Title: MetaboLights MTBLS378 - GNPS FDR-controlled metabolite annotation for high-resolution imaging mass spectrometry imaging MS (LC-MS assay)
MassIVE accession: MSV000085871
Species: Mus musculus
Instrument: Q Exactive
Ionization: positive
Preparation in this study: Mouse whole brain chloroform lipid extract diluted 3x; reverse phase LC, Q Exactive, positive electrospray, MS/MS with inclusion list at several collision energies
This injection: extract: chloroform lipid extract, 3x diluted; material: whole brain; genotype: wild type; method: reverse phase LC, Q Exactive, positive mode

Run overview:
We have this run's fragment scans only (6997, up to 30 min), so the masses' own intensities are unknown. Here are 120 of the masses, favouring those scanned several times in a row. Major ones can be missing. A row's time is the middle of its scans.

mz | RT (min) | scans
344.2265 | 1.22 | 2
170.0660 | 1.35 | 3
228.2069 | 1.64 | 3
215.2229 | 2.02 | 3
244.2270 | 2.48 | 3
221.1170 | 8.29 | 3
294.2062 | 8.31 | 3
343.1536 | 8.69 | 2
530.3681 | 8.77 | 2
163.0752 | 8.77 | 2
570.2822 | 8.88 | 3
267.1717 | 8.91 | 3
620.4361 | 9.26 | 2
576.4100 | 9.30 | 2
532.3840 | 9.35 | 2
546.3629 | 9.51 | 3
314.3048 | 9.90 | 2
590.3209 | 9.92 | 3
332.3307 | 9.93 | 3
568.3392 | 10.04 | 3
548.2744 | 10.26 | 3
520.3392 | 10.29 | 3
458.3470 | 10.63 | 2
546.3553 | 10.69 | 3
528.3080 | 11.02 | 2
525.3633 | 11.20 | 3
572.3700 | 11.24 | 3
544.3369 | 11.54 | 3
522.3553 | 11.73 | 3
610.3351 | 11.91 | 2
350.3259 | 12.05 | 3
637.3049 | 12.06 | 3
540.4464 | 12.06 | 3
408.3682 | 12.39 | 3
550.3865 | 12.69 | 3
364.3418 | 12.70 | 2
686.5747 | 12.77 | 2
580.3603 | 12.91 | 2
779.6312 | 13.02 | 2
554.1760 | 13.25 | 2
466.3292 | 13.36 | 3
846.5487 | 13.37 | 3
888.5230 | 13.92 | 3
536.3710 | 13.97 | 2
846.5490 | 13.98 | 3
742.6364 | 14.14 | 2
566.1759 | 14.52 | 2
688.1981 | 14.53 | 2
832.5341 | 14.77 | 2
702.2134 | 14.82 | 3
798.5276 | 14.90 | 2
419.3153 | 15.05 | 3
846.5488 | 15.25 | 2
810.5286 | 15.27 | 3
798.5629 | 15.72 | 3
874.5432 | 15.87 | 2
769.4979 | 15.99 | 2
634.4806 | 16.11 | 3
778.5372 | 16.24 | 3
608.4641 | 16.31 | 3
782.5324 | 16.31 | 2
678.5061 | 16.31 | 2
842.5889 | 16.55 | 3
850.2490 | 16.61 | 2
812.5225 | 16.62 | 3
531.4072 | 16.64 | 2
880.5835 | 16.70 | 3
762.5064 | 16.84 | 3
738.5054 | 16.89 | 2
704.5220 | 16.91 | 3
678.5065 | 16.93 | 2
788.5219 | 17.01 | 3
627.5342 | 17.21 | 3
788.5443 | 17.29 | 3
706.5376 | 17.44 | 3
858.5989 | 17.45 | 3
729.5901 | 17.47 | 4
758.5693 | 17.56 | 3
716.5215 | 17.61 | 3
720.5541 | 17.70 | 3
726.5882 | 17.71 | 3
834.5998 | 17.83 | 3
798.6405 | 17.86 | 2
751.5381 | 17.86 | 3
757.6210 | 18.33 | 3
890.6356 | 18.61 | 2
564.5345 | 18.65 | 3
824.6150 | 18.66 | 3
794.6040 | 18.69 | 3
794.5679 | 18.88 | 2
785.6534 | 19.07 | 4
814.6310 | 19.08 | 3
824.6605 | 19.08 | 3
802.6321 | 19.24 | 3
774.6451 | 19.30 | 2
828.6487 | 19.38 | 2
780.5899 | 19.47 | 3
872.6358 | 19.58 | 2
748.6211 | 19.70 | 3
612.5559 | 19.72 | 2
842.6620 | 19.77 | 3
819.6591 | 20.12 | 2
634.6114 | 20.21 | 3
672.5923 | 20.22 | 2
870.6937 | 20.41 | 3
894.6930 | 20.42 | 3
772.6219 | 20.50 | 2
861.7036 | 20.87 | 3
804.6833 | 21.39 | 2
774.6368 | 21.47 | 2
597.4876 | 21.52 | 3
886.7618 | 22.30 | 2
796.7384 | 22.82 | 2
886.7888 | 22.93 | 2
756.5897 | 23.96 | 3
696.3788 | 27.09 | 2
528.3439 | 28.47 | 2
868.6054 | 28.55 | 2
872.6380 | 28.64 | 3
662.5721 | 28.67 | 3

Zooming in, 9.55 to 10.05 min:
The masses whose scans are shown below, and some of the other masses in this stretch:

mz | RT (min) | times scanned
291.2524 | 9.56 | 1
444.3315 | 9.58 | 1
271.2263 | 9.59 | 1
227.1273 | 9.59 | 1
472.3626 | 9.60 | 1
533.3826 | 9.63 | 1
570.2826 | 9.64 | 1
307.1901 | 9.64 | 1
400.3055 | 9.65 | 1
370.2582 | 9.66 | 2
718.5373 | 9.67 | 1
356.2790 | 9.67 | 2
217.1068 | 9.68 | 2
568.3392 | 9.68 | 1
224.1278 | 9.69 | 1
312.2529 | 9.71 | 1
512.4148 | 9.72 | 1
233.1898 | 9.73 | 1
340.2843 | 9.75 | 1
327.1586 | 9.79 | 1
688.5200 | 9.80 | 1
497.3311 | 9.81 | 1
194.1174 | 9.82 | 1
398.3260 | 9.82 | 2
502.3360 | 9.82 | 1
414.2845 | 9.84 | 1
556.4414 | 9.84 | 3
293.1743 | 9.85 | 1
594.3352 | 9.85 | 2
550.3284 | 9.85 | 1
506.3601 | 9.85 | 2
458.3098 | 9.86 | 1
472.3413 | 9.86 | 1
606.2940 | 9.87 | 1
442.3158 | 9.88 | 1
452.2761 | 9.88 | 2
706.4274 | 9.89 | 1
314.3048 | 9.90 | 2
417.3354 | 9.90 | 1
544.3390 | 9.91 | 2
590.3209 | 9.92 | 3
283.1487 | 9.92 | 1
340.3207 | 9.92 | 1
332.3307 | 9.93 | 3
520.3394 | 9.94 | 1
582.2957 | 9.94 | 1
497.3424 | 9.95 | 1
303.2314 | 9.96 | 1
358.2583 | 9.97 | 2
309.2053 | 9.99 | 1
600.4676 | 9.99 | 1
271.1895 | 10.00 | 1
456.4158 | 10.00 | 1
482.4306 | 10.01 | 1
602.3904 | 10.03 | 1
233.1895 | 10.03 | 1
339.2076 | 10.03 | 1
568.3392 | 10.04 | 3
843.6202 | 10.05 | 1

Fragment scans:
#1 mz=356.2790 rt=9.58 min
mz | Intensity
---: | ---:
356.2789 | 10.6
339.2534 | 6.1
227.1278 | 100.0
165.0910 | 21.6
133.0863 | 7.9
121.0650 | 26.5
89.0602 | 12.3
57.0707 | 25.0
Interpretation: The ion is C20H38NO4+. Class: Benzene and substituted derivatives.
Assigned peaks: m/z 57.0707 C4H9+; m/z 121.0650 C8H9O+; m/z 165.0910 C10H13O2+; m/z 227.1278 C12H19O4+ loss of C8H19N; m/z 339.2534 C20H35O4+ loss of NH3; m/z 356.2789 precursor

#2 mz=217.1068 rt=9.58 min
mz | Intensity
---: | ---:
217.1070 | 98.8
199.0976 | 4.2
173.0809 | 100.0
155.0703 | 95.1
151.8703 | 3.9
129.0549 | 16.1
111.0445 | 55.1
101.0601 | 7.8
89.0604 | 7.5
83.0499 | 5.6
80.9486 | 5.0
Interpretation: The ion is C10H17O5+.
Assigned peaks: m/z 83.0499 C5H7O+ loss of C5H10O4; m/z 89.0604 C4H9O2+ loss of C6H8O3; m/z 101.0601 C5H9O2+ loss of C5H8O3; m/z 111.0445 C6H7O2+ loss of C4H10O3; m/z 129.0549 C6H9O3+ loss of C4H8O2; m/z 155.0703 C8H11O3+ loss of C2H6O2; m/z 173.0809 C8H13O4+ loss of C2H4O; m/z 199.0976 C10H15O4+ loss of H2O; m/z 217.1070 precursor

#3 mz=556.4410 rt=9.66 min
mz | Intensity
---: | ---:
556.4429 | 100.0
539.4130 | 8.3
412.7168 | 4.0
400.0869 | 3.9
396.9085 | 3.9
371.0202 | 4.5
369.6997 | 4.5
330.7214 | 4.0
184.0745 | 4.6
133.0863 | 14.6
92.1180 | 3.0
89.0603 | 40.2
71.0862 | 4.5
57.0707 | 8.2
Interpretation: [M+NH4]+ of C28H58O9; a weak lead is Octaethylene glycol monododecyl ether, CCCCCCCCCCCCOCCOCCOCCOCCOCCOCCOCCOCCO or something close to it. Class: Organooxygen compounds.
Assigned peaks: m/z 57.0707 C4H9+; m/z 71.0862 C5H11+; m/z 89.0603 C4H9O2+; m/z 133.0863 C6H13O3+; m/z 556.4429 precursor

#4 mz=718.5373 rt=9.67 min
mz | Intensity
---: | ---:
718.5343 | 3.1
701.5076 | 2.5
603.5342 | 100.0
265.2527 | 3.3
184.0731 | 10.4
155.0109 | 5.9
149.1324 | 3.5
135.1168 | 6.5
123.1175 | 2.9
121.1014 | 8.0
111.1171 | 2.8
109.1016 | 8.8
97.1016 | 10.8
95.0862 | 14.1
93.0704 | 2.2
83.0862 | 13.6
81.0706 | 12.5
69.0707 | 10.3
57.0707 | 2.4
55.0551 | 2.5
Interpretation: The ion is C39H77NO8P+.

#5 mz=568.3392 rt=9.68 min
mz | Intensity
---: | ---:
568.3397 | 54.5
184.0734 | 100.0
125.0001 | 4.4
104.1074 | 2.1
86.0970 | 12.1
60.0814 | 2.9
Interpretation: Level 3: LPC 22:6 | C30H50NO7P | [M+H]+.
Assigned peaks: m/z 86.0970 C5H12N+; m/z 125.0001 C2H6O4P+; m/z 568.3397 precursor

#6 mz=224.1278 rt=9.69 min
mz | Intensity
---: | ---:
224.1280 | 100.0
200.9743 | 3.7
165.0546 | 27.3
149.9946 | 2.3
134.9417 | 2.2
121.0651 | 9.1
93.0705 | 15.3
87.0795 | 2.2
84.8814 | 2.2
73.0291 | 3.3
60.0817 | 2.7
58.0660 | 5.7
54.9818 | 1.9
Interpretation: The ion is C12H18NO3+.
Assigned peaks: m/z 58.0660 C3H8N+ loss of C9H10O3; m/z 60.0817 C3H10N+ loss of C9H8O3; m/z 73.0291 C3H5O2+ loss of C9H13NO; m/z 93.0705 C7H9+ loss of C5H9NO3; m/z 121.0651 C8H9O+ loss of C4H9NO2; m/z 165.0546 C9H9O3+ loss of C3H9N; m/z 224.1280 precursor

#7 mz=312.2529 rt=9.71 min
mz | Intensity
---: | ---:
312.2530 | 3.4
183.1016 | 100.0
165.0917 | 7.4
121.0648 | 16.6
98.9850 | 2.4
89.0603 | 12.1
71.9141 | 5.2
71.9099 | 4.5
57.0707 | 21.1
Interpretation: Likely NP-40, CC(C)(C)CC(C)(C)c1ccc(OCCOCCO)cc1 (C18H30O3, [M+NH4]+).
Candidates for C18H30O3 [M+NH4]+, with the chance of each: NP-40, CC(C)(C)CC(C)(C)c1ccc(OCCOCCO)cc1: 0.73; other: 0.27
Assigned peaks: m/z 57.0707 C4H9+ (*C(C)(C)C); m/z 121.0648 C8H9O+; m/z 165.0917 C10H13O2+; m/z 183.1016 C10H15O3+ (*c1ccc(OCCOCCO)cc1); m/z 312.2530 precursor

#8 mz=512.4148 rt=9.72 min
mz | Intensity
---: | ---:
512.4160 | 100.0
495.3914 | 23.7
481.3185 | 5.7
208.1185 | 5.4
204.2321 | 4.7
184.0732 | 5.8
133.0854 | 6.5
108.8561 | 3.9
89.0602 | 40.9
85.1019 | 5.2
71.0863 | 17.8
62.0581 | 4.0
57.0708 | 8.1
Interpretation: [M+NH4]+ of C26H54O8; a weak lead is Dodecylheptaglycol, CCCCCCCCCCCCOCCOCCOCCOCCOCCOCCOCCO or something close to it. Class: Organooxygen compounds.
Assigned peaks: m/z 57.0708 C4H9+; m/z 71.0863 C5H11+; m/z 85.1019 C6H13+; m/z 89.0602 C4H9O2+; m/z 208.1185 C8H18NO5+; m/z 495.3914 C26H55O8+ loss of NH3; m/z 512.4160 precursor

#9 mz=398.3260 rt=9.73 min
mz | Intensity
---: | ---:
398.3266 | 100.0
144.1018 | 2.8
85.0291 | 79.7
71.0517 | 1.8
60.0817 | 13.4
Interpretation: Level 3: CAR 16:1 | C23H43NO4 | [M+H]+. The chain is known only by its carbons and double bonds.
Assigned peaks: m/z 60.0817 C3H10N+; m/z 85.0291 C4H5O2+; m/z 398.3266 precursor

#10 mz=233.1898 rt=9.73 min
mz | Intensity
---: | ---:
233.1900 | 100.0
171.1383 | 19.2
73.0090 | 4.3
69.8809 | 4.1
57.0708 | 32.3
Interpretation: Best ion formula, uncertain: C16H25O+.
Assigned peaks: m/z 57.0708 C4H9+ loss of C12H16O; m/z 233.1900 precursor

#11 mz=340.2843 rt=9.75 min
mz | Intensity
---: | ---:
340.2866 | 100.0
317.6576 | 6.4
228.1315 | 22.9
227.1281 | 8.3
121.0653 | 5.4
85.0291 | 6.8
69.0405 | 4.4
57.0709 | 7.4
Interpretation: Best ion formula, uncertain: C20H38NO3+.

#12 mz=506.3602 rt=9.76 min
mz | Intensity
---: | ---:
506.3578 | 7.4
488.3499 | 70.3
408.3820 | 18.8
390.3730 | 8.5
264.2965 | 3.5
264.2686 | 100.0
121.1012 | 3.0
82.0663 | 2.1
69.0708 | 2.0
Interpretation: Probably CerP 26:1;O2, C26H52NO6P, as [M+H]+.
Assigned peaks: m/z 264.2686 C18H34N+; m/z 488.3499 C26H51NO5P+ loss of H2O; m/z 506.3578 precursor

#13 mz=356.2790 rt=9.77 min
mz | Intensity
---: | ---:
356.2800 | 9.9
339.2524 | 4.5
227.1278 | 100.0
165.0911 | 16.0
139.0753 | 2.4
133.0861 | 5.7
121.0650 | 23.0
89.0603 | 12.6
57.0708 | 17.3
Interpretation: The ion is C20H38NO4+. Class: Benzene and substituted derivatives.
Assigned peaks: m/z 57.0708 C4H9+; m/z 121.0650 C8H9O+; m/z 165.0911 C10H13O2+; m/z 227.1278 C12H19O4+ loss of C8H19N; m/z 356.2800 precursor

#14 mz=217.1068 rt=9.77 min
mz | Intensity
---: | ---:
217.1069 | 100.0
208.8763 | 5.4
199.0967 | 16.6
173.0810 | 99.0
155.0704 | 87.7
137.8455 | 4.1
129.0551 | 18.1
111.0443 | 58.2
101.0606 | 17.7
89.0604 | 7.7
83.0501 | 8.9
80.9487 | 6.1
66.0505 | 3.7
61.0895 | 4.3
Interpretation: The ion is C10H17O5+.
Assigned peaks: m/z 83.0501 C5H7O+ loss of C5H10O4; m/z 89.0604 C4H9O2+ loss of C6H8O3; m/z 101.0606 C5H9O2+ loss of C5H8O3; m/z 111.0443 C6H7O2+ loss of C4H10O3; m/z 129.0551 C6H9O3+ loss of C4H8O2; m/z 155.0704 C8H11O3+ loss of C2H6O2; m/z 173.0810 C8H13O4+ loss of C2H4O; m/z 199.0967 C10H15O4+ loss of H2O; m/z 217.1069 precursor

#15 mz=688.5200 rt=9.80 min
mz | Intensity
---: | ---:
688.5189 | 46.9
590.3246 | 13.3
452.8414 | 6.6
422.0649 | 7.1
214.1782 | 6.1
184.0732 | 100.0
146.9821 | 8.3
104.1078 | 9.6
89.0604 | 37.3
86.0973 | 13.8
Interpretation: Fragments with one fitting formula: 104.1078 C5H14NO+, 89.0604 C4H9O2+, 86.0973 C5H12N+. Often a marker: 89.0604 (polyethylene glycol unit); isomers are possible.

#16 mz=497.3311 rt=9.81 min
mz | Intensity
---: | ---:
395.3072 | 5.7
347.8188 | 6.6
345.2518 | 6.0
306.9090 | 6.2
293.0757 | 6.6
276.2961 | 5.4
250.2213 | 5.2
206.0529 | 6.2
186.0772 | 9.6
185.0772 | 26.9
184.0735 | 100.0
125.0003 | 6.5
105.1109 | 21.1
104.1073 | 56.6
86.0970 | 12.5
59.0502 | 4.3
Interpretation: Fragments with one fitting formula: 104.1073 C5H14NO+, 86.0970 C5H12N+. Often a marker: 104.1073 (choline); isomers are possible.

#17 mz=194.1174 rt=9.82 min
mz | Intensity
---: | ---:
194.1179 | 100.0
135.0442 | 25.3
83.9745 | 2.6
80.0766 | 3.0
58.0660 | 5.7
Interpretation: C11H16NO2+; most likely C11H15NO2 as [M+H]+. No structure assigned.
Candidates for C11H15NO2 [M+H]+, with the chance of each: 1,3-Benzodioxolylbutanamine, CCC(N)Cc1ccc2c(c1)OCO2: 0.12; CNC(C)Cc1cccc(C(=O)O)c1 (in silico): 0.07; other: 0.81
Assigned peaks: m/z 58.0660 C3H8N+ loss of C8H8O2; m/z 135.0442 C8H7O2+ loss of C3H9N; m/z 194.1179 precursor

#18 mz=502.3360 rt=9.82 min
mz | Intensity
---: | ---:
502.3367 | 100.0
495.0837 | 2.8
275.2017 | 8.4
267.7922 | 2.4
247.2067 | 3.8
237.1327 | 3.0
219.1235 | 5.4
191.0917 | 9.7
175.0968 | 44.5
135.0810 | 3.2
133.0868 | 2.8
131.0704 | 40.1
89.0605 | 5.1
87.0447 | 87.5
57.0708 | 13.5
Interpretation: Fragments with one fitting formula: 89.0605 C4H9O2+, 87.0447 C4H7O2+. Ranked ion formulas (unconfirmed): C26H48NO8+, score 0.33.

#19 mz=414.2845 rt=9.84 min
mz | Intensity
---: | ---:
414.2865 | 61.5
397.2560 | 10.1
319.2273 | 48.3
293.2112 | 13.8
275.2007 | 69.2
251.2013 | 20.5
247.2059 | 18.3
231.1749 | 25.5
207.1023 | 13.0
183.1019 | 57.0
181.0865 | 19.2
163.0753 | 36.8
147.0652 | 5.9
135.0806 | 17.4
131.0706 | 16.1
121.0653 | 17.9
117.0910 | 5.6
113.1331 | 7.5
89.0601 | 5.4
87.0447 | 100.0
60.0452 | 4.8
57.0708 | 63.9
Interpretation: Best ion formula, uncertain: C22H40NO6+.
Assigned peaks: m/z 57.0708 C4H9+; m/z 60.0452 C2H6NO+; m/z 87.0447 C4H7O2+; m/z 113.1331 C8H17+; m/z 117.0910 C6H13O2+; m/z 121.0653 C8H9O+; m/z 131.0706 C6H11O3+; m/z 135.0806 C9H11O+; m/z 147.0652 C6H11O4+; m/z 163.0753 C10H11O2+; m/z 181.0865 C10H13O3+; m/z 183.1019 C10H15O3+; m/z 207.1023 C12H15O3+; m/z 247.2059 C17H27O+ loss of C5H13NO5; m/z 251.2013 C16H27O2+ loss of C6H13NO4; m/z 293.2112 C18H29O3+ loss of C4H11NO3; m/z 319.2273 C20H31O3+; m/z 414.2865 precursor

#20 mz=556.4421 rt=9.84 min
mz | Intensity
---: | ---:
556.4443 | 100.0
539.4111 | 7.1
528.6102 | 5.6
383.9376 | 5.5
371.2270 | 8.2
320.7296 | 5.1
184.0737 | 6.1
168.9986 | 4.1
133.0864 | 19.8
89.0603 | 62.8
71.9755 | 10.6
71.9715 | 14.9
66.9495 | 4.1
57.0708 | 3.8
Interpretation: [M+NH4]+ of C28H58O9; a weak lead is Octaethylene glycol monododecyl ether, CCCCCCCCCCCCOCCOCCOCCOCCOCCOCCOCCOCCO or something close to it. Class: Organooxygen compounds.
Assigned peaks: m/z 57.0708 C4H9+; m/z 89.0603 C4H9O2+; m/z 133.0864 C6H13O3+; m/z 556.4443 precursor

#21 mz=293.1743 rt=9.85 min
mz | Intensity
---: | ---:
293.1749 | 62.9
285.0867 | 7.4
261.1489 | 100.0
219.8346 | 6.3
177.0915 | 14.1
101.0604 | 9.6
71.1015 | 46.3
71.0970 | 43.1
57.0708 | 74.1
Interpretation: Best ion formula, uncertain: C17H25O4+.
Assigned peaks: m/z 57.0708 C4H9+; m/z 101.0604 C5H9O2+ loss of C12H16O2; m/z 177.0915 C11H13O2+ loss of C6H12O2; m/z 261.1489 C16H21O3+ loss of CH4O; m/z 293.1749 precursor

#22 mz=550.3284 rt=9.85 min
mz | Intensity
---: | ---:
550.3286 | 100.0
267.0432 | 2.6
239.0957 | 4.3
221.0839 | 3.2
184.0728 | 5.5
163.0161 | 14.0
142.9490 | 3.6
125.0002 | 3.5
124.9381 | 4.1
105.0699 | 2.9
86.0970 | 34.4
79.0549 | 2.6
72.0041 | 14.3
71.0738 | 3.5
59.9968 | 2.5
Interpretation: A weak lead: LPC 22:6, C30H50NO7P, [M+H-H2O]+.
Assigned peaks: m/z 79.0549 C6H7+; m/z 86.0970 C5H12N+; m/z 105.0699 C8H9+; m/z 125.0002 C2H6O4P+; m/z 163.0161 C5H8O4P+; m/z 239.0957 C15H13NO2+•; m/z 267.0432 C12H12O5P+; m/z 550.3286 precursor

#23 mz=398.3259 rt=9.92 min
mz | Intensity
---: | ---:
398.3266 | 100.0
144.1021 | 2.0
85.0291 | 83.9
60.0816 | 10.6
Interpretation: CAR 16:1, C23H43NO4, [M+H]+; acylcarnitine by its class-specific fragments.
Assigned peaks: m/z 60.0816 C3H10N+; m/z 85.0291 C4H5O2+; m/z 398.3266 precursor

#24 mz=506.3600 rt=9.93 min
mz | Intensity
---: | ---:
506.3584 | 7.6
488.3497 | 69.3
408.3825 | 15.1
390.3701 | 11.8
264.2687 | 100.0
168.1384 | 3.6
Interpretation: Probably CerP 26:1;O2, C26H52NO6P, as [M+H]+.
Assigned peaks: m/z 264.2687 C18H34N+; m/z 506.3584 precursor

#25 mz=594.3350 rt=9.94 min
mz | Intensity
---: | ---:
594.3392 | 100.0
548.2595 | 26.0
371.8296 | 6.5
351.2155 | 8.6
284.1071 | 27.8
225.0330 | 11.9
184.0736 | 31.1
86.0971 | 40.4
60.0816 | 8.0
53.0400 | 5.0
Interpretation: Fragments with one fitting formula: 86.0971 C5H12N+, 60.0816 C3H10N+.

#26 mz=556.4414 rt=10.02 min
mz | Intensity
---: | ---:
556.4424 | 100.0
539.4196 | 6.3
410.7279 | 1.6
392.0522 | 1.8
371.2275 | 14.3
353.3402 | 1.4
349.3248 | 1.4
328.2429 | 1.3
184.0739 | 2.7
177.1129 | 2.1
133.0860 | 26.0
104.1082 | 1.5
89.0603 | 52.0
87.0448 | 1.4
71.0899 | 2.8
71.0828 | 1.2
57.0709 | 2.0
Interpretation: Likely Octaethylene glycol monododecyl ether, CCCCCCCCCCCCOCCOCCOCCOCCOCCOCCOCCOCCO or a close isomer (C28H58O9, [M+NH4]+). Class: Organooxygen compounds.
Assigned peaks: m/z 89.0603 C4H9O2+; m/z 133.0860 C6H13O3+; m/z 177.1129 C8H17O4+; m/z 371.2275 C16H35O9+ loss of C12H27N; m/z 539.4196 C28H59O9+ loss of NH3; m/z 556.4424 precursor

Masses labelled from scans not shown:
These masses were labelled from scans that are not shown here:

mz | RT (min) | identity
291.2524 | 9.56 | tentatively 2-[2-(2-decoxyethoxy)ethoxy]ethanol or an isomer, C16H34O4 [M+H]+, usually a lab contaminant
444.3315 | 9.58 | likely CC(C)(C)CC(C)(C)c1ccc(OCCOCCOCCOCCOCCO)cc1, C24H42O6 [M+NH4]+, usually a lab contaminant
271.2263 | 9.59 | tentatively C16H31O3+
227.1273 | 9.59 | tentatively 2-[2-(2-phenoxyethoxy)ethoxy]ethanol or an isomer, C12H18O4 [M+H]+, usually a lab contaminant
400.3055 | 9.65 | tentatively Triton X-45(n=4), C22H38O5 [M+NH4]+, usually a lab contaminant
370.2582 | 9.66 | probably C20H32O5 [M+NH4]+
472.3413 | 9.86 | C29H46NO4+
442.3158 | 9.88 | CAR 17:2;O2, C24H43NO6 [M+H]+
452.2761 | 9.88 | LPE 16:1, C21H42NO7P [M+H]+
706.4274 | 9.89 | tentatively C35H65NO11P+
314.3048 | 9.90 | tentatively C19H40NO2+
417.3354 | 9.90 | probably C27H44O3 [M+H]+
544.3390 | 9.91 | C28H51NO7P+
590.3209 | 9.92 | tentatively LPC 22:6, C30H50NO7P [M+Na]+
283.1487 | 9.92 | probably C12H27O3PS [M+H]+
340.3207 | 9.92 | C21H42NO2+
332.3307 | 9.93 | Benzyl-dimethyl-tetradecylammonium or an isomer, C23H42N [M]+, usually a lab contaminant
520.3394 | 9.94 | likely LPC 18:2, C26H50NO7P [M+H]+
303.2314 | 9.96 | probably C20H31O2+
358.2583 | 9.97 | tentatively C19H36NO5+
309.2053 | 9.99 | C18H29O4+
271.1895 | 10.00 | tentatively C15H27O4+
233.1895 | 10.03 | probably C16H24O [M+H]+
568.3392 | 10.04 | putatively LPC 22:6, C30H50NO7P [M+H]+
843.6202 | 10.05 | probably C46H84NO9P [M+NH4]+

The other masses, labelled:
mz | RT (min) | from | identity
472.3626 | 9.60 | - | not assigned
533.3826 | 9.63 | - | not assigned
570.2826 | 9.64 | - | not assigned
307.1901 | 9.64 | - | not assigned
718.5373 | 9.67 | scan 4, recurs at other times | probably C39H77NO8P+ (perhaps background, or a peak's tail)
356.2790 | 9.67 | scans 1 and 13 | C20H38NO4+
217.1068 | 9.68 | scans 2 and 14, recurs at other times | C10H17O5+ (perhaps background, or a peak's tail)
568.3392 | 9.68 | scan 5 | LPC 22:6, C30H50NO7P [M+H]+
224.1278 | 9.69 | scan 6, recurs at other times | C12H18NO3+ (perhaps background, or a peak's tail)
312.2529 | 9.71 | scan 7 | likely NP-40, C18H30O3 [M+NH4]+, usually a lab contaminant
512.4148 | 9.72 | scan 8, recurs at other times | tentatively Dodecylheptaglycol or an isomer, C26H54O8 [M+NH4]+, usually a lab contaminant (perhaps background, or a peak's tail)
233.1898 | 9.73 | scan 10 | tentatively C16H25O+
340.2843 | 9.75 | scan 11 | tentatively C20H38NO3+
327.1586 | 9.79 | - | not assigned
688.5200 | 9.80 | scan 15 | not assigned
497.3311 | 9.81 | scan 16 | not assigned
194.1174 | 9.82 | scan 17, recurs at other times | probably C11H15NO2 [M+H]+ (perhaps background, or a peak's tail)
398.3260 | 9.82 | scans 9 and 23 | CAR 16:1, C23H43NO4 [M+H]+
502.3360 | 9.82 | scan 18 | not assigned
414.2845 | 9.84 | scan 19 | tentatively C22H40NO6+
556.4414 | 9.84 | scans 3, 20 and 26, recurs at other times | likely Octaethylene glycol monododecyl ether or an isomer, C28H58O9 [M+NH4]+, usually a lab contaminant (perhaps background, or a peak's tail)
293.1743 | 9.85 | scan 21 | tentatively C17H25O4+
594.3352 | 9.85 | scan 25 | not assigned
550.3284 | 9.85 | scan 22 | tentatively LPC 22:6, C30H50NO7P [M+H-H2O]+
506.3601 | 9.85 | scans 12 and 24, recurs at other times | likely CerP 26:1;O2, C26H52NO6P [M+H]+, often an added standard (perhaps background, or a peak's tail)
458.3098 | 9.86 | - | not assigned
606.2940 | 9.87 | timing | probably [M+K]+ of the molecule that gives 590.3209 (tentatively LPC 22:6)
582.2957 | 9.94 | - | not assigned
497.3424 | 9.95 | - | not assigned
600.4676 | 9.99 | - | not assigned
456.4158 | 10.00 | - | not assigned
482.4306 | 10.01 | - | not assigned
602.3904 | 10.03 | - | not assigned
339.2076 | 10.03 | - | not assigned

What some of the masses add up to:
- At 9.92 min, 2 masses probably come from one molecule, tentatively LPC 22:6 (C30H50NO7P): 590.3209 [M+Na]+ and 606.2940 [M+K]+.